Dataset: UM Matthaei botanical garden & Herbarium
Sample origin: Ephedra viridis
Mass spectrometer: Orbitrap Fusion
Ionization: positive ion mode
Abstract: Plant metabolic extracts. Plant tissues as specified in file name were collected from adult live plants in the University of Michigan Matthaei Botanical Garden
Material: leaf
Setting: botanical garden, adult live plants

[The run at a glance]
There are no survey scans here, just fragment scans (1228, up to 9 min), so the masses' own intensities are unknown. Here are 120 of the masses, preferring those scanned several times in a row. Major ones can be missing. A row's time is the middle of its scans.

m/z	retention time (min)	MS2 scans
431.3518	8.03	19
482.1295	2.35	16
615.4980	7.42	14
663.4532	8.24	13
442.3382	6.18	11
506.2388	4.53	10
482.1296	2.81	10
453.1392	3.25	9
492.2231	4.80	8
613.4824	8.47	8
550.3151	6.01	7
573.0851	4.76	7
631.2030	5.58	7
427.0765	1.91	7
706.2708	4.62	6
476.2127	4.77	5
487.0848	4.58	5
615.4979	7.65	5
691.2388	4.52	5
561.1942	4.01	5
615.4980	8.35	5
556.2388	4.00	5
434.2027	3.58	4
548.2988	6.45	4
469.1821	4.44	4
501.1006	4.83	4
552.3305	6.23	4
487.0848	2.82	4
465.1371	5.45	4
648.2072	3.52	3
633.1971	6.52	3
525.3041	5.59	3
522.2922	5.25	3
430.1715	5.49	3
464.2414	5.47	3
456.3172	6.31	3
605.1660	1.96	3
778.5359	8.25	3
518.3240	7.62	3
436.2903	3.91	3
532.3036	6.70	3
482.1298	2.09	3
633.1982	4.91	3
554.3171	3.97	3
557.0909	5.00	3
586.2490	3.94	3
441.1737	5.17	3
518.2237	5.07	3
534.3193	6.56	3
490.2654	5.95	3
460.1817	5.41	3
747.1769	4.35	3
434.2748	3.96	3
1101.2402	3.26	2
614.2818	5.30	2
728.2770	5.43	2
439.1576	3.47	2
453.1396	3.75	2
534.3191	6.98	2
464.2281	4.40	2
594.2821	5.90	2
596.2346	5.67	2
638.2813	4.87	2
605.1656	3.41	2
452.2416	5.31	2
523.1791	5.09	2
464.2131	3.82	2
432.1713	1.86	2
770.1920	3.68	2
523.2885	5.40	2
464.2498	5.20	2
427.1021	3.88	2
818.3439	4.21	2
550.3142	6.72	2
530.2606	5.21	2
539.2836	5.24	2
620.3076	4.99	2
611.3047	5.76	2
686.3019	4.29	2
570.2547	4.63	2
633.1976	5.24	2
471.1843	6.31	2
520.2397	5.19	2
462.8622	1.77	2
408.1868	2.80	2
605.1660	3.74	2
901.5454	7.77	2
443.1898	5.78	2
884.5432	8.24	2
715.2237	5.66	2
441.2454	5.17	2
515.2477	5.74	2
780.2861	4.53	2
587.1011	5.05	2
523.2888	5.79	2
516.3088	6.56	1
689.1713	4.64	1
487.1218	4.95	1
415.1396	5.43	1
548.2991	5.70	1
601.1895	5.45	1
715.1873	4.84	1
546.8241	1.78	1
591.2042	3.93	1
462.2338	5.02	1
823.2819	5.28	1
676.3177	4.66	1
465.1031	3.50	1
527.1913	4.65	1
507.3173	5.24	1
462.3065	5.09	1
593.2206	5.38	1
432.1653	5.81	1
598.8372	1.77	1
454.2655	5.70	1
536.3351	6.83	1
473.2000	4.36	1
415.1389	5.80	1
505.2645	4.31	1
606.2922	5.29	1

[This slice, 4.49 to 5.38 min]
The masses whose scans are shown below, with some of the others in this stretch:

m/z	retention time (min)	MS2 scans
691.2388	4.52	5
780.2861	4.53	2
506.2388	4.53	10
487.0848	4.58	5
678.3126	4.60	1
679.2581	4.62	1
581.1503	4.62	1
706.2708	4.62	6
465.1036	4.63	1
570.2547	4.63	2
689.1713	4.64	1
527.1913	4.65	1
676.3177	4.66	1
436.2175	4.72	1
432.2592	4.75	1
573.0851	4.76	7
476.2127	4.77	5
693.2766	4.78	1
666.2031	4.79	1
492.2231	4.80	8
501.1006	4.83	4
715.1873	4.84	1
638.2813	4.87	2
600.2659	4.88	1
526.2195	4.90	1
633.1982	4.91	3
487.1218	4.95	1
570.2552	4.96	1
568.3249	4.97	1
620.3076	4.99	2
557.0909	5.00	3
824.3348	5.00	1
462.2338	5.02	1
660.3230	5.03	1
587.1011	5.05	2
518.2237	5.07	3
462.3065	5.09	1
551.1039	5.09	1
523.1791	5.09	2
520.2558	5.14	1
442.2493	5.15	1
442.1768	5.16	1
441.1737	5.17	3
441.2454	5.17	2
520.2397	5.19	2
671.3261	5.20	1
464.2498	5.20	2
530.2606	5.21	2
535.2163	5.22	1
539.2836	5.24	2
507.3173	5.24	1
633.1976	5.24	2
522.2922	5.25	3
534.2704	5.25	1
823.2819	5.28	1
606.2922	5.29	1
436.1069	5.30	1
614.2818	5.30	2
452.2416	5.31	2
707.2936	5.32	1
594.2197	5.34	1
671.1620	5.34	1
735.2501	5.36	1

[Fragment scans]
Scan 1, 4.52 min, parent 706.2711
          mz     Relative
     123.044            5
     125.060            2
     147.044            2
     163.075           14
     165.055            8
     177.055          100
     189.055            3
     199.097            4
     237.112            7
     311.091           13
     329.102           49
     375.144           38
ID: Tentative formulas, best first: C34H44NO15+, score 0.67. Top candidate: [M+NH4]+ of C34H40O15. Assuming C34H44NO15+: assigned product ions: 375.144 C20H23O7+, 329.102 C18H17O6+, 311.091 C18H15O5+, 237.112 C13H17O4+, 199.097 C10H15O4+, 177.055 C10H9O3+, 165.055 C9H9O3+, 163.075 C10H11O2+, 123.044 C7H7O2+.

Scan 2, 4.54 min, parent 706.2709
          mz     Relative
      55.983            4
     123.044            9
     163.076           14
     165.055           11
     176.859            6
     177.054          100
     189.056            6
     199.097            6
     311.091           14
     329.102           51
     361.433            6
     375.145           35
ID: Tentative formulas, best first: C34H44NO15+, score 0.67. Top candidate: [M+NH4]+ of C34H40O15. Assuming C34H44NO15+: assigned product ions: 375.145 C20H23O7+, 329.102 C18H17O6+, 311.091 C18H15O5+, 199.097 C10H15O4+, 177.054 C10H9O3+, 165.055 C9H9O3+, 163.076 C10H11O2+, 123.044 C7H7O2+.

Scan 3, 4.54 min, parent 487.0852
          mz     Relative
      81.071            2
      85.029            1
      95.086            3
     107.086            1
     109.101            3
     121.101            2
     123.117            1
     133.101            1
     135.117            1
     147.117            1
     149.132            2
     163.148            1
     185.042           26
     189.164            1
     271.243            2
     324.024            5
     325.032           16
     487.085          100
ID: Tentatively Hyperoside, O=c1c(OC2OC(CO)C(O)C(O)C2O)c(-c2ccc(O)c(O)c2)oc2cc(O)cc(O)c12 or a related isomer (C21H20O12, [M+Na]+). Confidence 0.61.
Peak formulas, by exact mass:
- 81.071 C6H9+
- 85.029 C4H5O2+
- 95.086 C7H11+
- 107.086 C8H11+
- 109.101 C8H13+
- 121.101 C9H13+
- 123.117 C9H15+
- 133.101 C10H13+
- 135.117 C10H15+
- 147.117 C11H15+
- 185.042 C6H10NaO5+
- 324.024 C15H9NaO7+•
- 325.032 C15H10NaO7+
- 487.085 precursor

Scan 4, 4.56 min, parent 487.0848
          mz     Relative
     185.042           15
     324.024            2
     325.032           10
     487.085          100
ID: Tentatively Hyperoside, O=c1c(OC2OC(CO)C(O)C(O)C2O)c(-c2ccc(O)c(O)c2)oc2cc(O)cc(O)c12 or a related isomer (C21H20O12, [M+Na]+). Confidence 0.65.
Peak formulas, by exact mass:
- 185.042 C6H10NaO5+
- 324.024 C15H9NaO7+•
- 325.032 C15H10NaO7+
- 487.085 precursor

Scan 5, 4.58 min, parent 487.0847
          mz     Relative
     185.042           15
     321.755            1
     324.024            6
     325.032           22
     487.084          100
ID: Tentatively Hyperoside, O=c1c(OC2OC(CO)C(O)C(O)C2O)c(-c2ccc(O)c(O)c2)oc2cc(O)cc(O)c12 or a related isomer (C21H20O12, [M+Na]+). Confidence 0.65. Likely class: Flavonoids.
Peak formulas, by exact mass:
- 185.042 C6H10NaO5+
- 324.024 C15H9NaO7+•
- 325.032 C15H10NaO7+
- 487.084 precursor

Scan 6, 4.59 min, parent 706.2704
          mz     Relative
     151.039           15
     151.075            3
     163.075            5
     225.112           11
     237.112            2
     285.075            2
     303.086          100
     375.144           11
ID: Tentative formulas, best first: C34H44NO15+, score 0.73. Top candidate: [M+NH4]+ of C34H40O15. Assuming C34H44NO15+: peaks explained: 375.144 C20H23O7+, 303.086 C16H15O6+, 225.112 C12H17O4+, 163.075 C10H11O2+, 151.039 C8H7O3+.

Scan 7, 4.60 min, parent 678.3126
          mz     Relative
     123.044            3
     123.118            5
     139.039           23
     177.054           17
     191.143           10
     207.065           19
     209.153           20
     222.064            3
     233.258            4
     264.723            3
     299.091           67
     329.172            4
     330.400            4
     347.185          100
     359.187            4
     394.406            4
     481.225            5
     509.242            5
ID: Best ion formula, uncertain: C34H48NO13+. Confidence 0.61.
Peak formulas, by exact mass:
- 123.118 C9H15+
- 139.039 C7H7O3+
- 177.054 C10H9O3+
- 191.143 C13H19O+
- 207.065 C11H11O4+
- 209.153 C13H21O2+
- 299.091 C17H15O5+
- 347.185 C20H27O5+
- 359.187 C21H27O5+

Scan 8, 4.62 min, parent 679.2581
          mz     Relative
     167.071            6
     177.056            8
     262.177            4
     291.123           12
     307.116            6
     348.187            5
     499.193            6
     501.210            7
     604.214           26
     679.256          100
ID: Mass differences fit C6H12O6 to 499.193. Tentative formulas, best first: C26H48O18P+, score 0.28; C31H44NaO15+, score 0.20.

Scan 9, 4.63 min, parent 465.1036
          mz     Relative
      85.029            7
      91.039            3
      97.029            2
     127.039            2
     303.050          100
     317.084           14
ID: Appears at about the same time as scan 3, and together they fit one molecule, C21H20O12, as [M+Na]+ there and [M+H]+ here. [M+H]+ of Hyperoside (C21H20O12); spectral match. c1(=O)c(OC2OC(CO)C(O)C(O)C2O)c(-c2ccc(O)c(O)c2)oc2cc(O)cc(O)c12 The spectrum does not separate it from Isoquercitroside (O=c1c(OC2OC(C(O)CO)C(O)C2O)c(-c2ccc(O)c(O)c2)oc2cc(O)cc(O)c12).
Peak formulas, by exact mass:
- 85.029 C4H5O2+
- 91.039 C3H7O3+
- 97.029 C5H5O2+
- 127.039 C6H7O3+
- 303.050 C15H11O7+

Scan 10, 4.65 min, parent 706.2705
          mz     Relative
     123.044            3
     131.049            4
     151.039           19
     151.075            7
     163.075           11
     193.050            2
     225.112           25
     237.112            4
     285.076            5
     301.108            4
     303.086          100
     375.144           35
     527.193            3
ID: Tentative formulas, best first: C34H44NO15+, score 0.72. Top candidate: [M+NH4]+ of C34H40O15. Assuming C34H44NO15+: assigned product ions: 375.144 C20H23O7+, 303.086 C16H15O6+, 285.076 C16H13O5+, 237.112 C13H17O4+, 225.112 C12H17O4+, 163.075 C10H11O2+, 151.075 C9H11O2+, 151.039 C8H7O3+.

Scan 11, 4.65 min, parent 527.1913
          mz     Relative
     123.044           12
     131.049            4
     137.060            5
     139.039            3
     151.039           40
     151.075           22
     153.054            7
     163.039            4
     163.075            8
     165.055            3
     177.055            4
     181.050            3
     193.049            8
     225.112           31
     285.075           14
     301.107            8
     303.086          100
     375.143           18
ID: Best ion formula, uncertain: C28H31O10+. Confidence 0.59.
Peak formulas, by exact mass:
- 123.044 C7H7O2+
- 137.060 C8H9O2+
- 151.039 C8H7O3+
- 151.075 C9H11O2+
- 153.054 C8H9O3+
- 163.075 C10H11O2+
- 193.049 C10H9O4+
- 225.112 C12H17O4+
- 285.075 C16H13O5+
- 301.107 C17H17O5+
- 303.086 C16H15O6+
- 375.143 C20H23O7+
Ranked candidates for C28H30O10 [M+H]+:
- Pilosanol B, COc1c(C)c(O)c(Cc2c(O)cc(O)c3c2OC(c2ccc(O)c(O)c2)C(O)C3)c(O)c1C(=O)C(C)C (19%)
- COc1c(C)c(O)c(Cc2c(O)cc3c(c2O)CC(O)C(c2ccc(O)c(O)c2)O3)c(O)c1C(=O)C(C)C (13%)
- CCCC(=O)c1c(O)c(Cc2c(O)cc3c(c2O)CC(O)C(c2ccc(O)c(O)c2)O3)c(O)c(C)c1OC (12%)
- Pilosanol C, CCCC(=O)c1c(O)c(Cc2c(O)cc(O)c3c2OC(c2ccc(O)c(O)c2)C(O)C3)c(O)c(C)c1OC (12%)
- something else (44%)

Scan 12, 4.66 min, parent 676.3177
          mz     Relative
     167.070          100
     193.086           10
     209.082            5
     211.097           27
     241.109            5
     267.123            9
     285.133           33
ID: Tentative formulas, best first: C31H50NO15+, score 0.71. Top candidate: [M+NH4]+ of C31H46O15. Assuming C31H50NO15+: fragments: 285.133 C14H21O6+, 267.123 C14H19O5+, 211.097 C11H15O4+, 209.082 C11H13O4+, 193.086 C11H13O3+, 167.070 C9H11O3+.

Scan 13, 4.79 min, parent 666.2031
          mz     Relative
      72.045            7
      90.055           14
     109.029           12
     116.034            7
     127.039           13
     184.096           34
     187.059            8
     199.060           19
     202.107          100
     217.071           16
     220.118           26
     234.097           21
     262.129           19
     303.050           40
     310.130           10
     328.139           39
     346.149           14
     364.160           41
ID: Tentative formulas, best first: C30H36NO16+, score 0.88. Assuming C30H36NO16+: peaks explained: 364.160 C15H26NO9+, 346.149 C15H24NO8+, 328.139 C15H22NO7+, 310.130 C15H20NO6+, 303.050 C15H11O7+, 262.129 C11H20NO6+, 234.097 C9H16NO6+, 220.118 C9H18NO5+, 217.071 C9H13O6+, 202.107 C9H16NO4+, 199.060 C9H11O5+, 187.059 C8H11O5+, 184.096 C9H14NO3+, 127.039 C6H7O3+, 109.029 C6H5O2+.

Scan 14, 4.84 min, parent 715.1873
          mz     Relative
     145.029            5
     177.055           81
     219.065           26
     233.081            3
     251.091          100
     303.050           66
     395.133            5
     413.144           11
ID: Likely formula C34H34O17 ([M+H]+, ion C34H35O17+). This scan alone may not settle the call. Confidence 0.80.
Peak formulas, by exact mass:
- 145.029 C9H5O2+
- 177.055 C10H9O3+
- 219.065 C12H11O4+
- 251.091 C13H15O5+
- 303.050 C15H11O7+
- 395.133 C19H23O9+
- 413.144 C19H25O10+

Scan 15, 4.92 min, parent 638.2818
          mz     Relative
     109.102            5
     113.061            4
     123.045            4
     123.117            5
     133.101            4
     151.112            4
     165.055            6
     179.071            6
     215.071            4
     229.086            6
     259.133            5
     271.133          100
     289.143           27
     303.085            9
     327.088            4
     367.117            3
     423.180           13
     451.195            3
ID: Best ion formula, uncertain: C31H44NO13+. Confidence 0.51.
Peak formulas, by exact mass:
- 109.102 C8H13+
- 123.117 C9H15+
- 151.112 C10H15O+
- 165.055 C9H9O3+
- 179.071 C10H11O3+
- 215.071 C13H11O3+
- 229.086 C14H13O3+
- 259.133 C16H19O3+
- 271.133 C17H19O3+
- 289.143 C17H21O4+
- 303.085 C16H15O6+
- 327.088 C18H15O6+

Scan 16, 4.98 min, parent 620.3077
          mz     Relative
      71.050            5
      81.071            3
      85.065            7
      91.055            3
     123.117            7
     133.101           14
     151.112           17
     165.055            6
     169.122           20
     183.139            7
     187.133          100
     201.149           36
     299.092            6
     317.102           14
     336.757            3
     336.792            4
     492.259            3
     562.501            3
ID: Low-mass fragments fit 133.101 C10H13+, 123.117 C9H15+, 85.065 C5H9O+, 71.050 C4H7O+. Tentative formulas, best first: C32H46NO11+, score 0.42.

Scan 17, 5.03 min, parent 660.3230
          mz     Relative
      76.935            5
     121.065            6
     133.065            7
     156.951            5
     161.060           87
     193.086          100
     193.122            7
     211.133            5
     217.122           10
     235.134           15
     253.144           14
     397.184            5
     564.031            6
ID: Best ion formula, uncertain: C31H50NO14+. This scan alone may not settle the call. Confidence 0.72.
Peak formulas, by exact mass:
- 121.065 C8H9O+
- 133.065 C9H9O+
- 161.060 C10H9O2+
- 193.086 C11H13O3+
- 193.122 C12H17O2+
- 211.133 C12H19O3+
- 217.122 C14H17O2+
- 235.134 C14H19O3+
- 253.144 C14H21O4+
- 397.184 C20H29O8+

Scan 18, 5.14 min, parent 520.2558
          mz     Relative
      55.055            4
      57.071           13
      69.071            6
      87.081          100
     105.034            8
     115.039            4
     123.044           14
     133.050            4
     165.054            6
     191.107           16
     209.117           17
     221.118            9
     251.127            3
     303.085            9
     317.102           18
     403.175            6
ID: Best ion formula, uncertain: C27H38NO9+. This scan alone may not settle the call. Confidence 0.58.
Peak formulas, by exact mass:
- 57.071 C4H9+
- 69.071 C5H9+
- 87.081 C5H11O+
- 105.034 C7H5O+
- 123.044 C7H7O2+
- 165.054 C9H9O3+
- 191.107 C12H15O2+
- 209.117 C12H17O3+
- 221.118 C13H17O3+
- 303.085 C16H15O6+
- 317.102 C17H17O6+
- 403.175 C22H27O7+

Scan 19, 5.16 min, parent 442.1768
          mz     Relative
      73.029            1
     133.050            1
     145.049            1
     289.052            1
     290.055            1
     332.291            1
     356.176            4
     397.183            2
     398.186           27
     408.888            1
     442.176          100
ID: Composition C19H30NaO10+; not identified further. What was isolated is the M+1 isotope of that ion.

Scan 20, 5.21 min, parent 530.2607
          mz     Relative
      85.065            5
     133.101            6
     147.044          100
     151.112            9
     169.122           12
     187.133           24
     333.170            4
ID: Likely formula C25H36O11 ([M+NH4]+, ion C25H40NO11+). Confidence 0.99.
Peak formulas, by exact mass:
- 85.065 C5H9O+
- 133.101 C10H13+
- 147.044 C9H7O2+
- 151.112 C10H15O+
- 169.122 C10H17O2+
- 187.133 C10H19O3+

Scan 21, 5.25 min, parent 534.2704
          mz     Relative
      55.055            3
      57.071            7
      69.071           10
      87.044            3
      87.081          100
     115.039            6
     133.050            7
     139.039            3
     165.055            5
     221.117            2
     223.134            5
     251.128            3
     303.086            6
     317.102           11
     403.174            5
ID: Best ion formula, uncertain: C28H40NO9+. This scan alone may not settle the call. Confidence 0.56.
Peak formulas, by exact mass:
- 57.071 C4H9+
- 69.071 C5H9+
- 87.081 C5H11O+
- 115.039 C5H7O3+
- 133.050 C5H9O4+
- 165.055 C9H9O3+
- 223.134 C13H19O3+
- 303.086 C16H15O6+
- 317.102 C17H17O6+
- 403.174 C22H27O7+

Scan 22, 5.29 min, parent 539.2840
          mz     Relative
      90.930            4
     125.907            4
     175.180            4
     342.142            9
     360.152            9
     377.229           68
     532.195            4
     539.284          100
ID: Best ion formula, uncertain: C26H44NaO10+. This scan alone may not settle the call. Confidence 0.89.
Peak formulas, by exact mass:
- 377.229 C20H34NaO5+
- 539.284 precursor

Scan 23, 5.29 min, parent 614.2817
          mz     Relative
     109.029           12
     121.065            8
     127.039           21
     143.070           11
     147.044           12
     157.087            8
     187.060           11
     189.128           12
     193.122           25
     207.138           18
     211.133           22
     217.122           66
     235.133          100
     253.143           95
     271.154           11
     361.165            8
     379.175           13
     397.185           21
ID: Likely formula C29H40O13 ([M+NH4]+, ion C29H44NO13+). Confidence 0.95.
Peak formulas, by exact mass:
- 109.029 C6H5O2+
- 121.065 C8H9O+
- 127.039 C6H7O3+
- 143.070 C7H11O3+
- 147.044 C9H7O2+
- 157.087 C8H13O3+
- 187.060 C8H11O5+
- 189.128 C13H17O+
- 193.122 C12H17O2+
- 207.138 C13H19O2+
- 211.133 C12H19O3+
- 217.122 C14H17O2+
- 235.133 C14H19O3+
- 253.143 C14H21O4+
- 271.154 C14H23O5+
- 361.165 C20H25O6+
- 379.175 C20H27O7+
- 397.185 C20H29O8+

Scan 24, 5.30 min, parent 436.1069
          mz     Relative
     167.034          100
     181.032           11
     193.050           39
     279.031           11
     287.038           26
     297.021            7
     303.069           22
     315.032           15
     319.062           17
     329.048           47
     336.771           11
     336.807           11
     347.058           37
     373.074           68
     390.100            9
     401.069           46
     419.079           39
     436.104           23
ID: Mass differences fit NH3 to 419.079, H2O + NH3 to 401.069. Tentative formulas, best first: C20H22NO8S+, score 0.87. Assuming C20H22NO8S+: fragment formulas: 419.079 C20H19O8S+, 401.069 C20H17O7S+, 390.100 C19H20NO6S+, 373.074 C19H17O6S+, 347.058 C17H15O6S+, 329.048 C17H13O5S+, 319.062 C16H15O5S+, 315.032 C16H11O5S+, 303.069 C16H15O4S+, 287.038 C15H11O4S+, 279.031 C13H11O5S+, 193.050 C10H9O4+, 181.032 C9H9O2S+, 167.034 C8H7O4+.

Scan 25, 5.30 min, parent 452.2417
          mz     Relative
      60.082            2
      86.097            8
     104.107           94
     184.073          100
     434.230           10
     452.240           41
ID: Likely formula C20H38NO8P ([M+H]+, ion C20H39NO8P+). Confidence 0.84.
Peak formulas, by exact mass:
- 86.097 C5H12N+
- 104.107 C5H14NO+
- 184.073 C5H15NO4P+
- 434.230 C20H37NO7P+
- 452.240 precursor

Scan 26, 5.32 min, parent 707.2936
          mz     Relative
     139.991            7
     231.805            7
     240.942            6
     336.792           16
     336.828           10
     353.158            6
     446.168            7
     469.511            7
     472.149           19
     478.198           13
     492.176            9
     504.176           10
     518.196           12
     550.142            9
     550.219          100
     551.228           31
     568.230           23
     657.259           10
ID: Likely formula C36H42N4O11 ([M+H]+, ion C36H43N4O11+). Confidence 0.70.
Peak formulas, by exact mass:
- 446.168 C19H28NO11+
- 472.149 C26H22N3O6+
- 478.198 C26H28N3O6+
- 492.176 C26H26N3O7+
- 504.176 C27H26N3O7+
- 518.196 C33H28NO5+
- 550.219 C29H32N3O8+
- 551.228 C31H35O9+
- 568.230 C29H34N3O9+
- 657.259 C35H37N4O9+

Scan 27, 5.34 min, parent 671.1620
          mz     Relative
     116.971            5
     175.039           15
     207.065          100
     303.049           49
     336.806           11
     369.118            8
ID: Tentatively COc1cc(C=CC(=O)OCC2OC(Oc3c(-c4ccc(O)c(O)c4)oc4cc(O)cc(O)c4c3=O)C(O)C(O)C2O)cc(OC)c1O or a related isomer (C32H30O16, [M+H]+). Confidence 0.52.
Peak formulas, by exact mass:
- 175.039 C10H7O3+
- 207.065 C11H11O4+
- 303.049 C15H11O7+
- 369.118 C17H21O9+
Ranked candidates for C32H30O16 [M+H]+:
- COc1cc(C=CC(=O)OCC2OC(Oc3c(-c4ccc(O)c(O)c4)oc4cc(O)cc(O)c4c3=O)C(O)C(O)C2O)cc(OC)c1O (28%)
- COc1cc(C=CC(=O)OCC2OC(Oc3cc(O)c4c(=O)c(O)c(-c5ccc(O)c(O)c5)oc4c3)C(O)C(O)C2O)cc(OC)c1O (in silico) (7%)
- COc1cc(C=CC(=O)OCC2OC(Oc3cc4oc(-c5ccc(O)c(O)c5)cc(=O)c4c(O)c3O)C(O)C(O)C2O)cc(OC)c1O (in silico) (4%)
- something else (61%)

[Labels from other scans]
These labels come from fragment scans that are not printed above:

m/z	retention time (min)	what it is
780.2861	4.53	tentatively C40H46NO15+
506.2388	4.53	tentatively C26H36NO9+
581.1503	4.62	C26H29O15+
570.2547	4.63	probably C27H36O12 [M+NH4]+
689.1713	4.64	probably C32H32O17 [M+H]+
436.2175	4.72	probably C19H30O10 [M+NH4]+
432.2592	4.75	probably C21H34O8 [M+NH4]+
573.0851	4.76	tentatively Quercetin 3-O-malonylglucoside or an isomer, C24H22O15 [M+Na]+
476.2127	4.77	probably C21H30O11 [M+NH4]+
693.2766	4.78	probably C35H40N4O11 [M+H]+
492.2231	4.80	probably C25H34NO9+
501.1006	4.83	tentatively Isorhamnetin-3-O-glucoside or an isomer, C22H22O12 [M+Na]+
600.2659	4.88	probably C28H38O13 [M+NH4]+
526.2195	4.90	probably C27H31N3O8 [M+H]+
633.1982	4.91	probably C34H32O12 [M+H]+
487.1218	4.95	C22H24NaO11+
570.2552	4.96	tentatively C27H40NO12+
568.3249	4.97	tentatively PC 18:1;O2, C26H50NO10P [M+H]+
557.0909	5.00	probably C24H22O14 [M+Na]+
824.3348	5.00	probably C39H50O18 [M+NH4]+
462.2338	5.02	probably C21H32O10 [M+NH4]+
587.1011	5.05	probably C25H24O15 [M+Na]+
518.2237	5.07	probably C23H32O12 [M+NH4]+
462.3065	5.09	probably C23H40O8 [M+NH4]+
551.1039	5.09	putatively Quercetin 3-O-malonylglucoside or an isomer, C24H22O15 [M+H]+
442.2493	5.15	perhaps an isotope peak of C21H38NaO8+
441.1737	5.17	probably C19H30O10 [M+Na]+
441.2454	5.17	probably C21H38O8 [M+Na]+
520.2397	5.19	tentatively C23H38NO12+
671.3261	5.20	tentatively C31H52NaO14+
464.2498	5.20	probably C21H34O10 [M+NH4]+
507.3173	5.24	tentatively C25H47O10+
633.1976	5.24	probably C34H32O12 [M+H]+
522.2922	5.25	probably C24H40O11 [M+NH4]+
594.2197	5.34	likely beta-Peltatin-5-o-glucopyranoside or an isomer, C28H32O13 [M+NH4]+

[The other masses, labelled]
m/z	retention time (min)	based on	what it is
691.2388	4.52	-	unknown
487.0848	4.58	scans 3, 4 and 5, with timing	probably [M+Na]+ of the molecule that gives 465.1036 (putatively Hyperoside or an isomer)
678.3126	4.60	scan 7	tentatively C34H48NO13+
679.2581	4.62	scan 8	unknown
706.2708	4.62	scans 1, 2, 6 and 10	unknown
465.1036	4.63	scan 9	putatively Hyperoside or an isomer, C21H20O12 [M+H]+
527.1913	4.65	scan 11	tentatively C28H31O10+
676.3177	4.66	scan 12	unknown
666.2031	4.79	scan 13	unknown
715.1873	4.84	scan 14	probably C34H34O17 [M+H]+
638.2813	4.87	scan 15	tentatively C31H44NO13+
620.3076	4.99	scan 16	unknown
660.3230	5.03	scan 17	tentatively C31H50NO14+
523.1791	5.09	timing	probably [M+Na]+ of the molecule that gives 518.2237 (C23H32O12)
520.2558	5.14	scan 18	tentatively C27H38NO9+
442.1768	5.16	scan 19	perhaps an isotope peak of C19H30NaO10+
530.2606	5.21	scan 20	probably C25H36O11 [M+NH4]+
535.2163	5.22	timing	probably [M+Na]+ of the molecule that gives 530.2606 (C25H36O11)
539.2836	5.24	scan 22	tentatively C26H44NaO10+
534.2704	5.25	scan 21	tentatively C28H40NO9+
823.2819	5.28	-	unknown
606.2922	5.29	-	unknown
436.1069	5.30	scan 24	unknown
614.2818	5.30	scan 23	probably C29H40O13 [M+NH4]+
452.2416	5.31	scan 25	probably C20H38NO8P [M+H]+
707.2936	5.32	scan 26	probably C36H42N4O11 [M+H]+
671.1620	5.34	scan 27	tentatively COc1cc(C=CC(=O)OCC2OC(Oc3c(-c4ccc(O)c(O)c4)oc4cc(O)cc(O)c4c3=O)C(O)C(O)C2O)cc(OC)c1O or an isomer, C32H30O16 [M+H]+
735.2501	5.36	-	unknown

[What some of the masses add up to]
- At 4.63 min, 2 masses probably come from one molecule, putatively Hyperoside or an isomer (C21H20O12): 465.1036 [M+H]+ and 487.0848 [M+Na]+.
- At 5.07 min, 2 masses probably come from one molecule, C23H32O12: 518.2237 [M+NH4]+ and 523.1791 [M+Na]+.
- At 5.21 min, 2 masses probably come from one molecule, C25H36O11: 530.2606 [M+NH4]+ and 535.2163 [M+Na]+.